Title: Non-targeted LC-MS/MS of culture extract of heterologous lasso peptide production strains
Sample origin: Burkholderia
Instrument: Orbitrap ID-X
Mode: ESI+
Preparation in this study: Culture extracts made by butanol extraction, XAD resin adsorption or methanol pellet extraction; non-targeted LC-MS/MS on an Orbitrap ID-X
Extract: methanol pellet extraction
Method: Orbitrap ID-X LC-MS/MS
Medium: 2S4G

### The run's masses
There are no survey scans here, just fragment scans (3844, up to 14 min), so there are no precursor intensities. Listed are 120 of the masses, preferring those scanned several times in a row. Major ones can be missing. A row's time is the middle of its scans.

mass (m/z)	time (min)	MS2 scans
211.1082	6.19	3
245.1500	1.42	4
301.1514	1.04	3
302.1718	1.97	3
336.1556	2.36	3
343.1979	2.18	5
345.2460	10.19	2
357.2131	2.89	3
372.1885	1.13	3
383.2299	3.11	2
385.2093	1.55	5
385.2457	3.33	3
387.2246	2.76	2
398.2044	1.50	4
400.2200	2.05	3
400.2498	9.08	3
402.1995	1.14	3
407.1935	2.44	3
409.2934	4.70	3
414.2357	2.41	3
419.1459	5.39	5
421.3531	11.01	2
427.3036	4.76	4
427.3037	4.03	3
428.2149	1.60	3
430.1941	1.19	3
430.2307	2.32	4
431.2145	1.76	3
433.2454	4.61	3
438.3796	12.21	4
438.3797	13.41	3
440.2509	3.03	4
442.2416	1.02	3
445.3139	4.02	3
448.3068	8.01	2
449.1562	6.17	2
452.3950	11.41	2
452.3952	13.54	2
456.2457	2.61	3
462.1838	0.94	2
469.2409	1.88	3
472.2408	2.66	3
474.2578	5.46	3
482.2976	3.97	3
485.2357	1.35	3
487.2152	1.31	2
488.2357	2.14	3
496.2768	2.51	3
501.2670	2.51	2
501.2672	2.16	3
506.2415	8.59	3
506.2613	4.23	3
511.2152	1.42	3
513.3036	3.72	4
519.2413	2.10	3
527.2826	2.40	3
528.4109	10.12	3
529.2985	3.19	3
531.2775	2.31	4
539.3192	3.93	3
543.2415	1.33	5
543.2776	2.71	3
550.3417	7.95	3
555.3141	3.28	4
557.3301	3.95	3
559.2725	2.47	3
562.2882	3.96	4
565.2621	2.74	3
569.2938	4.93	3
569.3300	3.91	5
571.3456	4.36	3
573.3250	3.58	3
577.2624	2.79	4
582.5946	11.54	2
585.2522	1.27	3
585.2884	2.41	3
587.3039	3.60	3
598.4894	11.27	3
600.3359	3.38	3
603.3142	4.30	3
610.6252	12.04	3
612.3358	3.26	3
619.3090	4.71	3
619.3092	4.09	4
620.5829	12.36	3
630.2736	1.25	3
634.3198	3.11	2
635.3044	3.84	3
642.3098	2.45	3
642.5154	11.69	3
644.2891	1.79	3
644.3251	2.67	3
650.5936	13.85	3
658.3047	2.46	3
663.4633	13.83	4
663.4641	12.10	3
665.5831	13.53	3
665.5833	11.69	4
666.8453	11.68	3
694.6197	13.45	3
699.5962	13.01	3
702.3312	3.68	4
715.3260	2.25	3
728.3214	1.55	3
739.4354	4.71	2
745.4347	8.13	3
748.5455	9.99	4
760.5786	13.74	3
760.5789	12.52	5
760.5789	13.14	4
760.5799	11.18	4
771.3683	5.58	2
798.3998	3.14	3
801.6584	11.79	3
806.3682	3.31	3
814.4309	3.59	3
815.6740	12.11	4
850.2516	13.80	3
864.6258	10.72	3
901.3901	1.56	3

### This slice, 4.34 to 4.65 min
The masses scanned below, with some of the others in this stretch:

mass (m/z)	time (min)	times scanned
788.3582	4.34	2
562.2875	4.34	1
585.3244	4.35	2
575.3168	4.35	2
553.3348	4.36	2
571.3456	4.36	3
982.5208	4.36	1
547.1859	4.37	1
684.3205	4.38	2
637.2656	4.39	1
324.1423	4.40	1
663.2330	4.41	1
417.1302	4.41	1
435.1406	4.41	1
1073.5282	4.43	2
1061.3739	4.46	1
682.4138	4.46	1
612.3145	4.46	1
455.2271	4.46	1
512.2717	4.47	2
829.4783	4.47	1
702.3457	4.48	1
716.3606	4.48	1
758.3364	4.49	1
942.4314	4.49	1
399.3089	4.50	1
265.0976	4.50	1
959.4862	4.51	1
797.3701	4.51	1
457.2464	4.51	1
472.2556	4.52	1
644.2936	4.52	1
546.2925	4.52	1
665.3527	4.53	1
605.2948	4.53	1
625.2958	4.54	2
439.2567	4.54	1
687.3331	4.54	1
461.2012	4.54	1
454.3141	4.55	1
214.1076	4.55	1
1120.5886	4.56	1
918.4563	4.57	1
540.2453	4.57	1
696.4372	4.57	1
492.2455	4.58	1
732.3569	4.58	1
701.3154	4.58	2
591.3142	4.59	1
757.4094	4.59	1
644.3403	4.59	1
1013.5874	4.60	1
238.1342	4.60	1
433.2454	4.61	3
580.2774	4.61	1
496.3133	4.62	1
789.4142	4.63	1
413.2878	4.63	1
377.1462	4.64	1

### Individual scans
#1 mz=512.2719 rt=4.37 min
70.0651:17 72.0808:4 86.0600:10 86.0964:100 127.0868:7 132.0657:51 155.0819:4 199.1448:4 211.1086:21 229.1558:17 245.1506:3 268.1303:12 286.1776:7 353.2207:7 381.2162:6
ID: Likely formula C23H37N5O8 ([M+H]+, ion C23H38N5O8+). (p = 0.96). Likely class: Polypeptides.
Annotated peaks:
  70.0651 C4H8N+
  72.0808 C4H10N+
  86.0600 C4H8NO+
  86.0964 C5H12N+
  127.0868 C6H11N2O+
  132.0657 C5H10NO3+
  211.1086 C10H15N2O3+

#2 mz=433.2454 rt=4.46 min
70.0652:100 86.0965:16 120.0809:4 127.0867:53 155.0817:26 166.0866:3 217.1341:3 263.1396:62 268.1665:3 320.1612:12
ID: Likely formula C22H32N4O5 ([M+H]+, ion C22H33N4O5+). (p = 0.99). Likely class: Polypeptides.
Annotated peaks:
  70.0652 C4H8N+
  86.0965 C5H12N+
  120.0809 C8H10N+
  127.0867 C6H11N2O+
  155.0817 C7H11N2O2+
  263.1396 C14H19N2O3+
  320.1612 C16H22N3O4+

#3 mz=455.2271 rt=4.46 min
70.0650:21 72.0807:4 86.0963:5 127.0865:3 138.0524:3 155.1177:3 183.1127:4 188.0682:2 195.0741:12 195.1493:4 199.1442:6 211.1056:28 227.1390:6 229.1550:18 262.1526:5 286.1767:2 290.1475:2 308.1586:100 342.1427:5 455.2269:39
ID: Likely formula C22H32N4O5 ([M+Na]+, ion C22H32N4NaO5+). (p = 0.90).
Annotated peaks:
  70.0650 C4H8N+
  72.0807 C4H10N+
  86.0963 C5H12N+
  195.0741 C7H12N2NaO3+
  199.1442 C10H19N2O2+
  211.1056 C8H16N2NaO3+
  227.1390 C11H19N2O3+
  229.1550 C11H21N2O3+
  262.1526 C12H21N3NaO2+
  308.1586 C13H23N3NaO4+
  342.1427 C16H21N3NaO4+
  455.2269 C22H32N4NaO5+ precursor
Candidates for C22H32N4O5 [M+Na]+, with the chance of each:
  0.21 CC(NC(=O)C(N)C(C)C)C(=O)N1CCCC1C(=O)NC(Cc1ccccc1)C(=O)O (in silico)
  0.79 something else

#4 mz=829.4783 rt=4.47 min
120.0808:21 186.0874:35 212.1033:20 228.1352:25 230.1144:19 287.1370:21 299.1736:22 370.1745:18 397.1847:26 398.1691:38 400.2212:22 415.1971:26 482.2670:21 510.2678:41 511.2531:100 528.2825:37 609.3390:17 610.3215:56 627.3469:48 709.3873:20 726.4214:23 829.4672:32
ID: Small ions: 120.0808 C8H10N+. Often a marker: 120.0808 (phenylalanine immonium); isomers are possible.

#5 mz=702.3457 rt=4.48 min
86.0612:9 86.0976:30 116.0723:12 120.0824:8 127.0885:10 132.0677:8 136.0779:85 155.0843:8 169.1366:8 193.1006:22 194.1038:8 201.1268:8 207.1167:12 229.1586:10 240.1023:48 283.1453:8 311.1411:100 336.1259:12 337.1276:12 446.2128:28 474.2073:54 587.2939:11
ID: Ion formula probably C33H48N7O10+. (p = 0.59).
Annotated peaks:
  193.1006 C15H13+
  201.1268 C14H17O+
  207.1167 C16H15+
  229.1586 C16H21O+
  240.1023 C15H14NO2+
  283.1453 C17H19N2O2+
  311.1411 C21H17N3+•
  336.1259 C9H18N7O7+
  337.1276 C17H21O7+
  474.2073 C20H32N3O10+
  587.2939 C29H41N5O8+•
Candidates for C33H44N6O10 [M+NH4]+, with the chance of each:
  0.05 CC(NC(=O)C(C)NC(=O)C(Cc1ccc(O)cc1)NC(=O)C(N)CC(=O)O)C(=O)NC(Cc1ccccc1)C(=O)NC(C(=O)O)C(C)C
  0.04 CCC(C)C(NC(=O)C(Cc1ccccc1)NC(=O)CNC(=O)CNC(=O)C(N)Cc1ccc(O)cc1)C(=O)NC(CCC(=O)O)C(=O)O
  0.03 CC(C)CC(NC(=O)C(Cc1ccccc1)NC(=O)CNC(=O)C(C)NC(=O)C(N)Cc1ccc(O)cc1)C(=O)NC(CC(=O)O)C(=O)O
  0.88 something else

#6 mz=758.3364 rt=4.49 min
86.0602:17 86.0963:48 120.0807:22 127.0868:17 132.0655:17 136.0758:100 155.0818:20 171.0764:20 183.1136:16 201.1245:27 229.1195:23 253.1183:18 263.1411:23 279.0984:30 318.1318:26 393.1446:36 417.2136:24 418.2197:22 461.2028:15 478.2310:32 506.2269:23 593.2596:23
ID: Small ions: 171.0764 C7H11N2O3+, 155.0818 C7H11N2O2+, 136.0758 C8H10NO+, 132.0655 C5H10NO3+, 127.0868 C6H11N2O+, 120.0807 C8H10N+, 86.0963 C5H12N+, 86.0602 C4H8NO+. Often a marker: 136.0758 (tyrosine immonium), 120.0807 (phenylalanine immonium), 86.0963 (leucine or isoleucine immonium); isomers are possible.

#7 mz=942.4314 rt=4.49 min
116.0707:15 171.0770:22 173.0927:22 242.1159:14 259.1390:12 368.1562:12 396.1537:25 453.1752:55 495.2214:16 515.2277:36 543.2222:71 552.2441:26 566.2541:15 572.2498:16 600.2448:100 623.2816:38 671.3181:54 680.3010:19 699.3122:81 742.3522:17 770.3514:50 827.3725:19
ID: Small ions: 171.0770 C7H11N2O3+, 116.0707 C5H10NO2+.

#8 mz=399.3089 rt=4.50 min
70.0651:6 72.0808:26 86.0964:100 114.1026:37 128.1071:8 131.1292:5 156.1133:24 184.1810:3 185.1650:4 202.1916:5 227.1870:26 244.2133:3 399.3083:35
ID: Small ions: 156.1133 C7H14N3O+, 128.1071 C7H14NO+, 114.1026 C5H12N3+, 86.0964 C5H12N+, 72.0808 C4H10N+, 70.0651 C4H8N+. Often a marker: 86.0964 (leucine or isoleucine immonium); isomers are possible. Formula candidates: C19H39N6O3+ 0.25.

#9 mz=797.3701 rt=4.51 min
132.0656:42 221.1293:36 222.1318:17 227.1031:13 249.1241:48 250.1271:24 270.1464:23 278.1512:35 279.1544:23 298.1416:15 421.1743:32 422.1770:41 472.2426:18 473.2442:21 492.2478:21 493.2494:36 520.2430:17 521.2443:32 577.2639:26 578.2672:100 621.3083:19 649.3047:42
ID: Small ions: 132.0656 C5H10NO3+.

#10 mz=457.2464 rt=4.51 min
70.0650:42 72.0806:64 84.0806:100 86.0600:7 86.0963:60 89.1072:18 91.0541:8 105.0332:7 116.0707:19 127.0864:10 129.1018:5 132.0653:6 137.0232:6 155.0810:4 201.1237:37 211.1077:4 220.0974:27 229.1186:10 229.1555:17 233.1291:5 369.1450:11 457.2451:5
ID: Likely formula C24H32N4O5 ([M+H]+, ion C24H33N4O5+). (p = 0.90).
Annotated peaks:
  70.0650 C4H8N+
  72.0806 C4H10N+
  84.0806 C5H10N+
  86.0600 C4H8NO+
  86.0963 C5H12N+
  89.1072 C4H13N2+
  91.0541 C7H7+
  105.0332 C7H5O+
  116.0707 C5H10NO2+
  127.0864 C6H11N2O+
  129.1018 C6H13N2O+
  132.0653 C5H10NO3+
  137.0232 C7H5O3+
  155.0810 C7H11N2O2+
  201.1237 C9H17N2O3+
  211.1077 C10H15N2O3+
  220.0974 C12H14NO3+
  229.1186 C10H17N2O4+
  229.1555 C11H21N2O3+
  233.1291 C13H17N2O2+
  369.1450 C20H21N2O5+ (loss of C4H12N2)
  457.2451 C24H33N4O5+ precursor

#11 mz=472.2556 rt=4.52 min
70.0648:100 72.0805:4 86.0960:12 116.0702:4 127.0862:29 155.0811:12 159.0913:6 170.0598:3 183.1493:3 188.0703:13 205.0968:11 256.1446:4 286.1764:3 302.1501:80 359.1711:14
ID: Likely formula C24H33N5O5 ([M+H]+, ion C24H34N5O5+). (p = 1.00).
Annotated peaks:
  70.0648 C4H8N+
  72.0805 C4H10N+
  86.0960 C5H12N+
  127.0862 C6H11N2O+
  155.0811 C7H11N2O2+
  159.0913 C10H11N2+
  188.0703 C11H10NO2+
  205.0968 C11H13N2O2+
  256.1446 C15H18N3O+
  302.1501 C16H20N3O3+
  359.1711 C18H23N4O4+
Candidates for C24H33N5O5 [M+H]+, with the chance of each:
  0.17 CC(C)CC(N)C(=O)NCC(=O)N1CCCC1C(=O)NC(Cc1c[nH]c2ccccc12)C(=O)O (in silico)
  0.03 CCC(C)C(N)C(=O)NCC(=O)N1CCCC1C(=O)NC(Cc1c[nH]c2ccccc12)C(=O)O (in silico)
  0.80 something else

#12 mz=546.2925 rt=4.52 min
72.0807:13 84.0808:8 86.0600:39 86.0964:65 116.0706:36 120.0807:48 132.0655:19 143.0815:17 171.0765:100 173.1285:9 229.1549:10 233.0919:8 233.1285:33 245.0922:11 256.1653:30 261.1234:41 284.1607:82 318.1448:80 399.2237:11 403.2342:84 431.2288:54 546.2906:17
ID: Likely formula C27H39N5O7 ([M+H]+, ion C27H40N5O7+). (p = 1.00).
Annotated peaks:
  72.0807 C4H10N+
  84.0808 C5H10N+
  86.0600 C4H8NO+
  86.0964 C5H12N+
  116.0706 C5H10NO2+
  120.0807 C8H10N+
  132.0655 C5H10NO3+
  143.0815 C6H11N2O2+
  171.0765 C7H11N2O3+
  173.1285 C8H17N2O2+
  229.1549 C11H21N2O3+
  233.0919 C12H13N2O3+
  233.1285 C13H17N2O2+
  245.0922 C13H13N2O3+
  256.1653 C12H22N3O3+
  261.1234 C14H17N2O3+
  284.1607 C13H22N3O4+
  318.1448 C16H20N3O4+
  399.2237 C18H31N4O6+
  403.2342 C21H31N4O4+
  431.2288 C22H31N4O5+
  546.2906 C27H40N5O7+ precursor

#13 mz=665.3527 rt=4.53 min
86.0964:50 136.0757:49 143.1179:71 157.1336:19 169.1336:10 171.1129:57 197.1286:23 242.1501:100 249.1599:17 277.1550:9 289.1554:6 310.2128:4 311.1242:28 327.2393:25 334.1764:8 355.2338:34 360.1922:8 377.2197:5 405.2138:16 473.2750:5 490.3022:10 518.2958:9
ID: Ion formula probably C31H49N6O10+. (p = 0.61).
Annotated peaks:
  86.0964 C5H12N+
  136.0757 C8H10NO+
  143.1179 C7H15N2O+
  157.1336 C8H17N2O+
  169.1336 C9H17N2O+
  171.1129 C8H15N2O2+
  197.1286 C10H17N2O2+
  242.1501 C11H20N3O3+
  249.1599 C14H21N2O2+
  277.1550 C15H21N2O3+
  289.1554 C16H21N2O3+
  310.2128 C16H28N3O3+
  327.2393 C16H31N4O3+
  334.1764 C17H24N3O4+
  360.1922 C19H26N3O4+
  405.2138 C20H29N4O5+

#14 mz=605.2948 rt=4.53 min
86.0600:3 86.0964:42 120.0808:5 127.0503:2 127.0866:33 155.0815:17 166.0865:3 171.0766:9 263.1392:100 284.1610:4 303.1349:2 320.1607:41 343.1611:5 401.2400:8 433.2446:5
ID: Ion formula probably C28H41N6O9+. (p = 0.51).
Annotated peaks:
  86.0964 C5H12N+
  120.0808 C8H10N+
  127.0866 C6H11N2O+
  155.0815 C7H11N2O2+
  171.0766 C7H11N2O3+
  263.1392 C14H19N2O3+
  284.1610 C13H22N3O4+
  320.1607 C16H22N3O4+
  343.1611 C14H23N4O6+
  401.2400 C18H33N4O6+

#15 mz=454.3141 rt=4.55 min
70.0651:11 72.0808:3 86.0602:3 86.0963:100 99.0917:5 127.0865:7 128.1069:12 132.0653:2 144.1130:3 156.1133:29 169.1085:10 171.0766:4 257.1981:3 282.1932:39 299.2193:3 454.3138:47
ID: Small ions: 169.1085 C7H13N4O+, 156.1133 C7H14N3O+, 128.1069 C7H14NO+, 127.0865 C6H11N2O+, 99.0917 C5H11N2+, 86.0963 C5H12N+, 70.0651 C4H8N+. Often a marker: 86.0963 (leucine or isoleucine immonium); isomers are possible.

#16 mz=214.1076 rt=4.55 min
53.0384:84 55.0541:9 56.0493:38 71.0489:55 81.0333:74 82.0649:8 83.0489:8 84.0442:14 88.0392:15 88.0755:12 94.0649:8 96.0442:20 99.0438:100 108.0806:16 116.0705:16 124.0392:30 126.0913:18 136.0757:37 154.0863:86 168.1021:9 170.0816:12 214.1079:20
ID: The ion is C10H16NO4+. (p = 1.00).
Annotated peaks:
  53.0384 C4H5+
  55.0541 C4H7+
  56.0493 C3H6N+
  71.0489 C4H7O+
  81.0333 C5H5O+
  82.0649 C5H8N+
  83.0489 C5H7O+
  84.0442 C4H6NO+
  88.0392 C3H6NO2+
  88.0755 C4H10NO+
  94.0649 C6H8N+
  96.0442 C5H6NO+
  99.0438 C5H7O2+
  108.0806 C7H10N+
  116.0705 C5H10NO2+ (loss of C5H6O2)
  124.0392 C6H6NO2+ (loss of C4H10O2)
  126.0913 C7H12NO+ (loss of C3H4O3)
  136.0757 C8H10NO+ (loss of C2H6O3)
  154.0863 C8H12NO2+ (loss of C2H4O2)
  168.1021 C9H14NO2+ (loss of CH2O2)
  170.0816 C8H12NO3+ (loss of C2H4O)
  214.1079 C10H16NO4+ precursor

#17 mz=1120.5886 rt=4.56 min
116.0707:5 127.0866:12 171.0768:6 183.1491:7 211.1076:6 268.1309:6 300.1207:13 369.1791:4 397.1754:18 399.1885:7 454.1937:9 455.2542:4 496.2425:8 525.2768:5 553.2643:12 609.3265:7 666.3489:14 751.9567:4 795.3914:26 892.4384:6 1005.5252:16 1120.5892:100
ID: Small ions: 171.0768 C7H11N2O3+, 127.0866 C6H11N2O+, 116.0707 C5H10NO2+.

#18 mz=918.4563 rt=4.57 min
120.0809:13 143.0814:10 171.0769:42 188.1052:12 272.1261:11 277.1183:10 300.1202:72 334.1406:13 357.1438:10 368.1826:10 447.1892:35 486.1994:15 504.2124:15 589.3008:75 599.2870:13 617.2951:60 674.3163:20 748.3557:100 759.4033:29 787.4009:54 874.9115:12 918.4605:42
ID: Small ions: 171.0769 C7H11N2O3+, 143.0814 C6H11N2O2+, 120.0809 C8H10N+.

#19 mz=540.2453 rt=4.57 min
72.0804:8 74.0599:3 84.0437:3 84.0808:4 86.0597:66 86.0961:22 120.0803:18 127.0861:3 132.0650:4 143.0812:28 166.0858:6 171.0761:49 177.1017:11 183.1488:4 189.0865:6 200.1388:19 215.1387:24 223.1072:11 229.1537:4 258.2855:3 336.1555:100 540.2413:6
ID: Likely formula C27H33N5O7 ([M+H]+, ion C27H34N5O7+). (p = 0.98).
Annotated peaks:
  72.0804 C4H10N+
  86.0597 C4H8NO+
  86.0961 C5H12N+
  120.0803 C8H10N+
  143.0812 C6H11N2O2+
  166.0858 C9H12NO2+
  171.0761 C7H11N2O3+
  177.1017 C10H13N2O+
  189.0865 C7H13N2O4+
  200.1388 C9H18N3O2+
  215.1387 C10H19N2O3+
  223.1072 C11H15N2O3+
  336.1555 C16H22N3O5+
  540.2413 C27H34N5O7+ precursor

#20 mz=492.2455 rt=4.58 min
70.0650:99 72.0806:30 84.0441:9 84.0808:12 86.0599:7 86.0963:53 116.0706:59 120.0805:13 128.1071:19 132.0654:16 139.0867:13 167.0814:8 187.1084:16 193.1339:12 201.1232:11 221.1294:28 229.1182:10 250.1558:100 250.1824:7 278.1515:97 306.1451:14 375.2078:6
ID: Ion formula probably C23H34N5O7+. This spectrum alone may not be enough to confirm it. (p = 0.66).
Annotated peaks:
  70.0650 C4H8N+
  72.0806 C4H10N+
  84.0441 C4H6NO+
  84.0808 C5H10N+
  86.0599 C4H8NO+
  86.0963 C5H12N+
  116.0706 C5H10NO2+
  120.0805 C8H10N+
  128.1071 C7H14NO+
  132.0654 C5H10NO3+
  139.0867 C7H11N2O+
  167.0814 C8H11N2O2+
  187.1084 C8H15N2O3+
  193.1339 C11H17N2O+
  201.1232 C9H17N2O3+
  221.1294 C12H17N2O2+
  229.1182 C10H17N2O4+
  250.1558 C13H20N3O2+
  278.1515 C16H22O4+•
  306.1451 C15H20N3O4+
Candidates for C23H33N5O7 [M+H]+, with the chance of each:
  0.12 CC(C)C(NC(=O)CN)C(=O)N1CC(O)CC1C(=O)NCC(=O)NC(Cc1ccccc1)C(=O)O (in silico)
  0.88 something else

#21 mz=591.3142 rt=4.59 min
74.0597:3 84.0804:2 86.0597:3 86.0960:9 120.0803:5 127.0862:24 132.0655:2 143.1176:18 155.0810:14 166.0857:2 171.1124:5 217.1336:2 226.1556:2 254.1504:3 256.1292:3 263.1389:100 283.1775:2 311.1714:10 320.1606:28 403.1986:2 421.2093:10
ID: Likely formula C28H42N6O8 ([M+H]+, ion C28H43N6O8+). (p = 0.97). Likely class: Polypeptides.
Annotated peaks:
  86.0960 C5H12N+
  120.0803 C8H10N+
  127.0862 C6H11N2O+
  143.1176 C7H15N2O+
  155.0810 C7H11N2O2+
  171.1124 C8H15N2O2+
  263.1389 C14H19N2O3+
  320.1606 C16H22N3O4+
  421.2093 C20H29N4O6+

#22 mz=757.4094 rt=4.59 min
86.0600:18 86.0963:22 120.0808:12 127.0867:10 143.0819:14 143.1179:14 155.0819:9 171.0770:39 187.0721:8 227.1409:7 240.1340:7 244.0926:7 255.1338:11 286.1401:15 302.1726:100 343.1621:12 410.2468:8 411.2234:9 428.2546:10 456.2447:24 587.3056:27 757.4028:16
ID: Ion formula probably C33H57N8O12+. (p = 0.77).
Annotated peaks:
  86.0600 C4H8NO+
  86.0963 C5H12N+
  120.0808 C8H10N+
  127.0867 C6H11N2O+
  143.0819 C6H11N2O2+
  143.1179 C7H15N2O+
  155.0819 C7H11N2O2+
  171.0770 C7H11N2O3+
  240.1340 C11H18N3O3+
  244.0926 C9H14N3O5+
  255.1338 C12H19N2O4+
  302.1726 C14H20N7O+
  428.2546 C24H34N3O4+
  757.4028 C33H57N8O12+ precursor

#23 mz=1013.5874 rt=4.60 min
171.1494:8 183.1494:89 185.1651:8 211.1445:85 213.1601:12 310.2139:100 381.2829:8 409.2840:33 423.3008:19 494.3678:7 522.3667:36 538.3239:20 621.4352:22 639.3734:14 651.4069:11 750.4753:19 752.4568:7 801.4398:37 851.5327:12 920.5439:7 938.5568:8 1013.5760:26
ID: Neutral losses: C6H10O5 to 851.5327. Small ions: 171.1494 C9H19N2O+.

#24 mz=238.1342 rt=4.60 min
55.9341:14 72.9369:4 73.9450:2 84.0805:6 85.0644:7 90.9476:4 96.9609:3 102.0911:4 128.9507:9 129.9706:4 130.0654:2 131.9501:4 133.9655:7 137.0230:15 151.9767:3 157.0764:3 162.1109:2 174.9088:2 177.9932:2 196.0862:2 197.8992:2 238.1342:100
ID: Neutral losses: C3H6 to 196.0862. Small ions: 157.0764 C10H9N2+, 130.0654 C9H8N+, 84.0805 C5H10N+. Often a marker: 130.0654 (indole methylene), 84.0805 (lysine or pipecolate immonium); isomers are possible.

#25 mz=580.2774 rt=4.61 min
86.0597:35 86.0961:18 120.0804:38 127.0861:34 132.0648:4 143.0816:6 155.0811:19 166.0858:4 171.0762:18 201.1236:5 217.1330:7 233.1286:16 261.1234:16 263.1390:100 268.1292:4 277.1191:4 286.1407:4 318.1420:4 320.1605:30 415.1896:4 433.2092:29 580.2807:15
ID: Likely formula C30H37N5O7 ([M+H]+, ion C30H38N5O7+). (p = 1.00).
Annotated peaks:
  86.0597 C4H8NO+
  86.0961 C5H12N+
  120.0804 C8H10N+
  127.0861 C6H11N2O+
  143.0816 C6H11N2O2+
  155.0811 C7H11N2O2+
  171.0762 C7H11N2O3+
  201.1236 C9H17N2O3+
  217.1330 C13H17N2O+
  233.1286 C13H17N2O2+
  261.1234 C14H17N2O3+
  263.1390 C14H19N2O3+
  277.1191 C14H17N2O4+
  286.1407 C12H20N3O5+
  320.1605 C16H22N3O4+
  415.1896 C27H27O4+
  433.2092 C21H29N4O6+
  580.2807 C30H38N5O7+ precursor
Candidates for C30H37N5O7 [M+H]+, with the chance of each:
  0.20 NC(Cc1ccccc1)C(=O)N1CC(O)CC1C(=O)NCC(=O)N1CCCC1C(=O)NC(Cc1ccccc1)C(=O)O (in silico)
  0.03 NC(Cc1ccccc1)C(=O)N1CCC(O)C1C(=O)NCC(=O)N1CCCC1C(=O)NC(Cc1ccccc1)C(=O)O (in silico)
  0.77 something else

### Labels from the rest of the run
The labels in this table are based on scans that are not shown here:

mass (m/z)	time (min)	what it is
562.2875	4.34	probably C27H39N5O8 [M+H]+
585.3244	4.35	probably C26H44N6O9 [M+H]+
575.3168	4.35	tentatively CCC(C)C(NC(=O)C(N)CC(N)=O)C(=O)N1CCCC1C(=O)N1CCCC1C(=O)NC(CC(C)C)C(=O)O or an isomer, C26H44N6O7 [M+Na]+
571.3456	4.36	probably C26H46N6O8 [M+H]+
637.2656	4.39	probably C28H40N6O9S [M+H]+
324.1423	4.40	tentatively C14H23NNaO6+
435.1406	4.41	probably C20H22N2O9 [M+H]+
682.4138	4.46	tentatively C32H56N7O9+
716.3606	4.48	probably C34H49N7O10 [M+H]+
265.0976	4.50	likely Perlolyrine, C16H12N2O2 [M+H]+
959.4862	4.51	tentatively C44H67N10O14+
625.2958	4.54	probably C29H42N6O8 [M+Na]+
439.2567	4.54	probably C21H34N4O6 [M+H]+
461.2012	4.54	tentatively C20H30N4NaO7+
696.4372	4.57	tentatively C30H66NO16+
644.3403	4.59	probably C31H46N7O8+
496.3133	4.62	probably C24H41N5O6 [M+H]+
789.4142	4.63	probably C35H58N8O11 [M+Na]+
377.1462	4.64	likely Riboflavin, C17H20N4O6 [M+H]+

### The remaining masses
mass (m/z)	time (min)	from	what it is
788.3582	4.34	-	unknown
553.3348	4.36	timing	probably [M+H]+ of the molecule that gives 575.3168 (C26H44N6O7)
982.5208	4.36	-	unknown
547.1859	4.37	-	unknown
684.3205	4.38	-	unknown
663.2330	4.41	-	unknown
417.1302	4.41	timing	probably [M+H-H2O]+ of the molecule that gives 435.1406 (C20H22N2O9)
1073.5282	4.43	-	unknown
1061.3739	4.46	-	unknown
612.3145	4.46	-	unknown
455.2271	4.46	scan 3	probably C22H32N4O5 [M+Na]+
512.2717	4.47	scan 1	probably C23H37N5O8 [M+H]+
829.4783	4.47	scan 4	unknown
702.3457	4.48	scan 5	tentatively C33H48N7O10+
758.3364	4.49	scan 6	unknown
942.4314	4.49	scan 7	unknown
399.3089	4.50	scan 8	unknown
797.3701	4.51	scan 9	unknown
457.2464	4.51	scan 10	probably C24H32N4O5 [M+H]+
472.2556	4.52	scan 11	probably C24H33N5O5 [M+H]+
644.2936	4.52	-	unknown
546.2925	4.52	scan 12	probably C27H39N5O7 [M+H]+
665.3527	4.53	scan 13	tentatively C31H49N6O10+
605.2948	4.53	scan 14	tentatively C28H41N6O9+
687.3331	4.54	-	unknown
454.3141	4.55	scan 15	unknown
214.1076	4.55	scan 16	C10H16NO4+
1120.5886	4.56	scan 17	unknown
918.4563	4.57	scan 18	unknown
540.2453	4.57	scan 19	probably C27H33N5O7 [M+H]+
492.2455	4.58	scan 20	tentatively C23H34N5O7+
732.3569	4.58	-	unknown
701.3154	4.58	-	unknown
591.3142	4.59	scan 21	probably C28H42N6O8 [M+H]+
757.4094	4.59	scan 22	tentatively C33H57N8O12+
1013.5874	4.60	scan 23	unknown
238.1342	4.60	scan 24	unknown
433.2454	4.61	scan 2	probably C22H32N4O5 [M+H]+
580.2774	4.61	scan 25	probably C30H37N5O7 [M+H]+
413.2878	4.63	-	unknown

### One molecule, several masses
- At 4.35 min, 2 masses probably come from one molecule, tentatively CCC(C)C(NC(=O)C(N)CC(N)=O)C(=O)N1CCCC1C(=O)N1CCCC1C(=O)NC(CC(C)C)C(=O)O or an isomer (C26H44N6O7): 575.3168 [M+Na]+ and 553.3348 [M+H]+.
- At 4.41 min, 2 masses probably come from one molecule, C20H22N2O9: 435.1406 [M+H]+ and 417.1302 [M+H-H2O]+.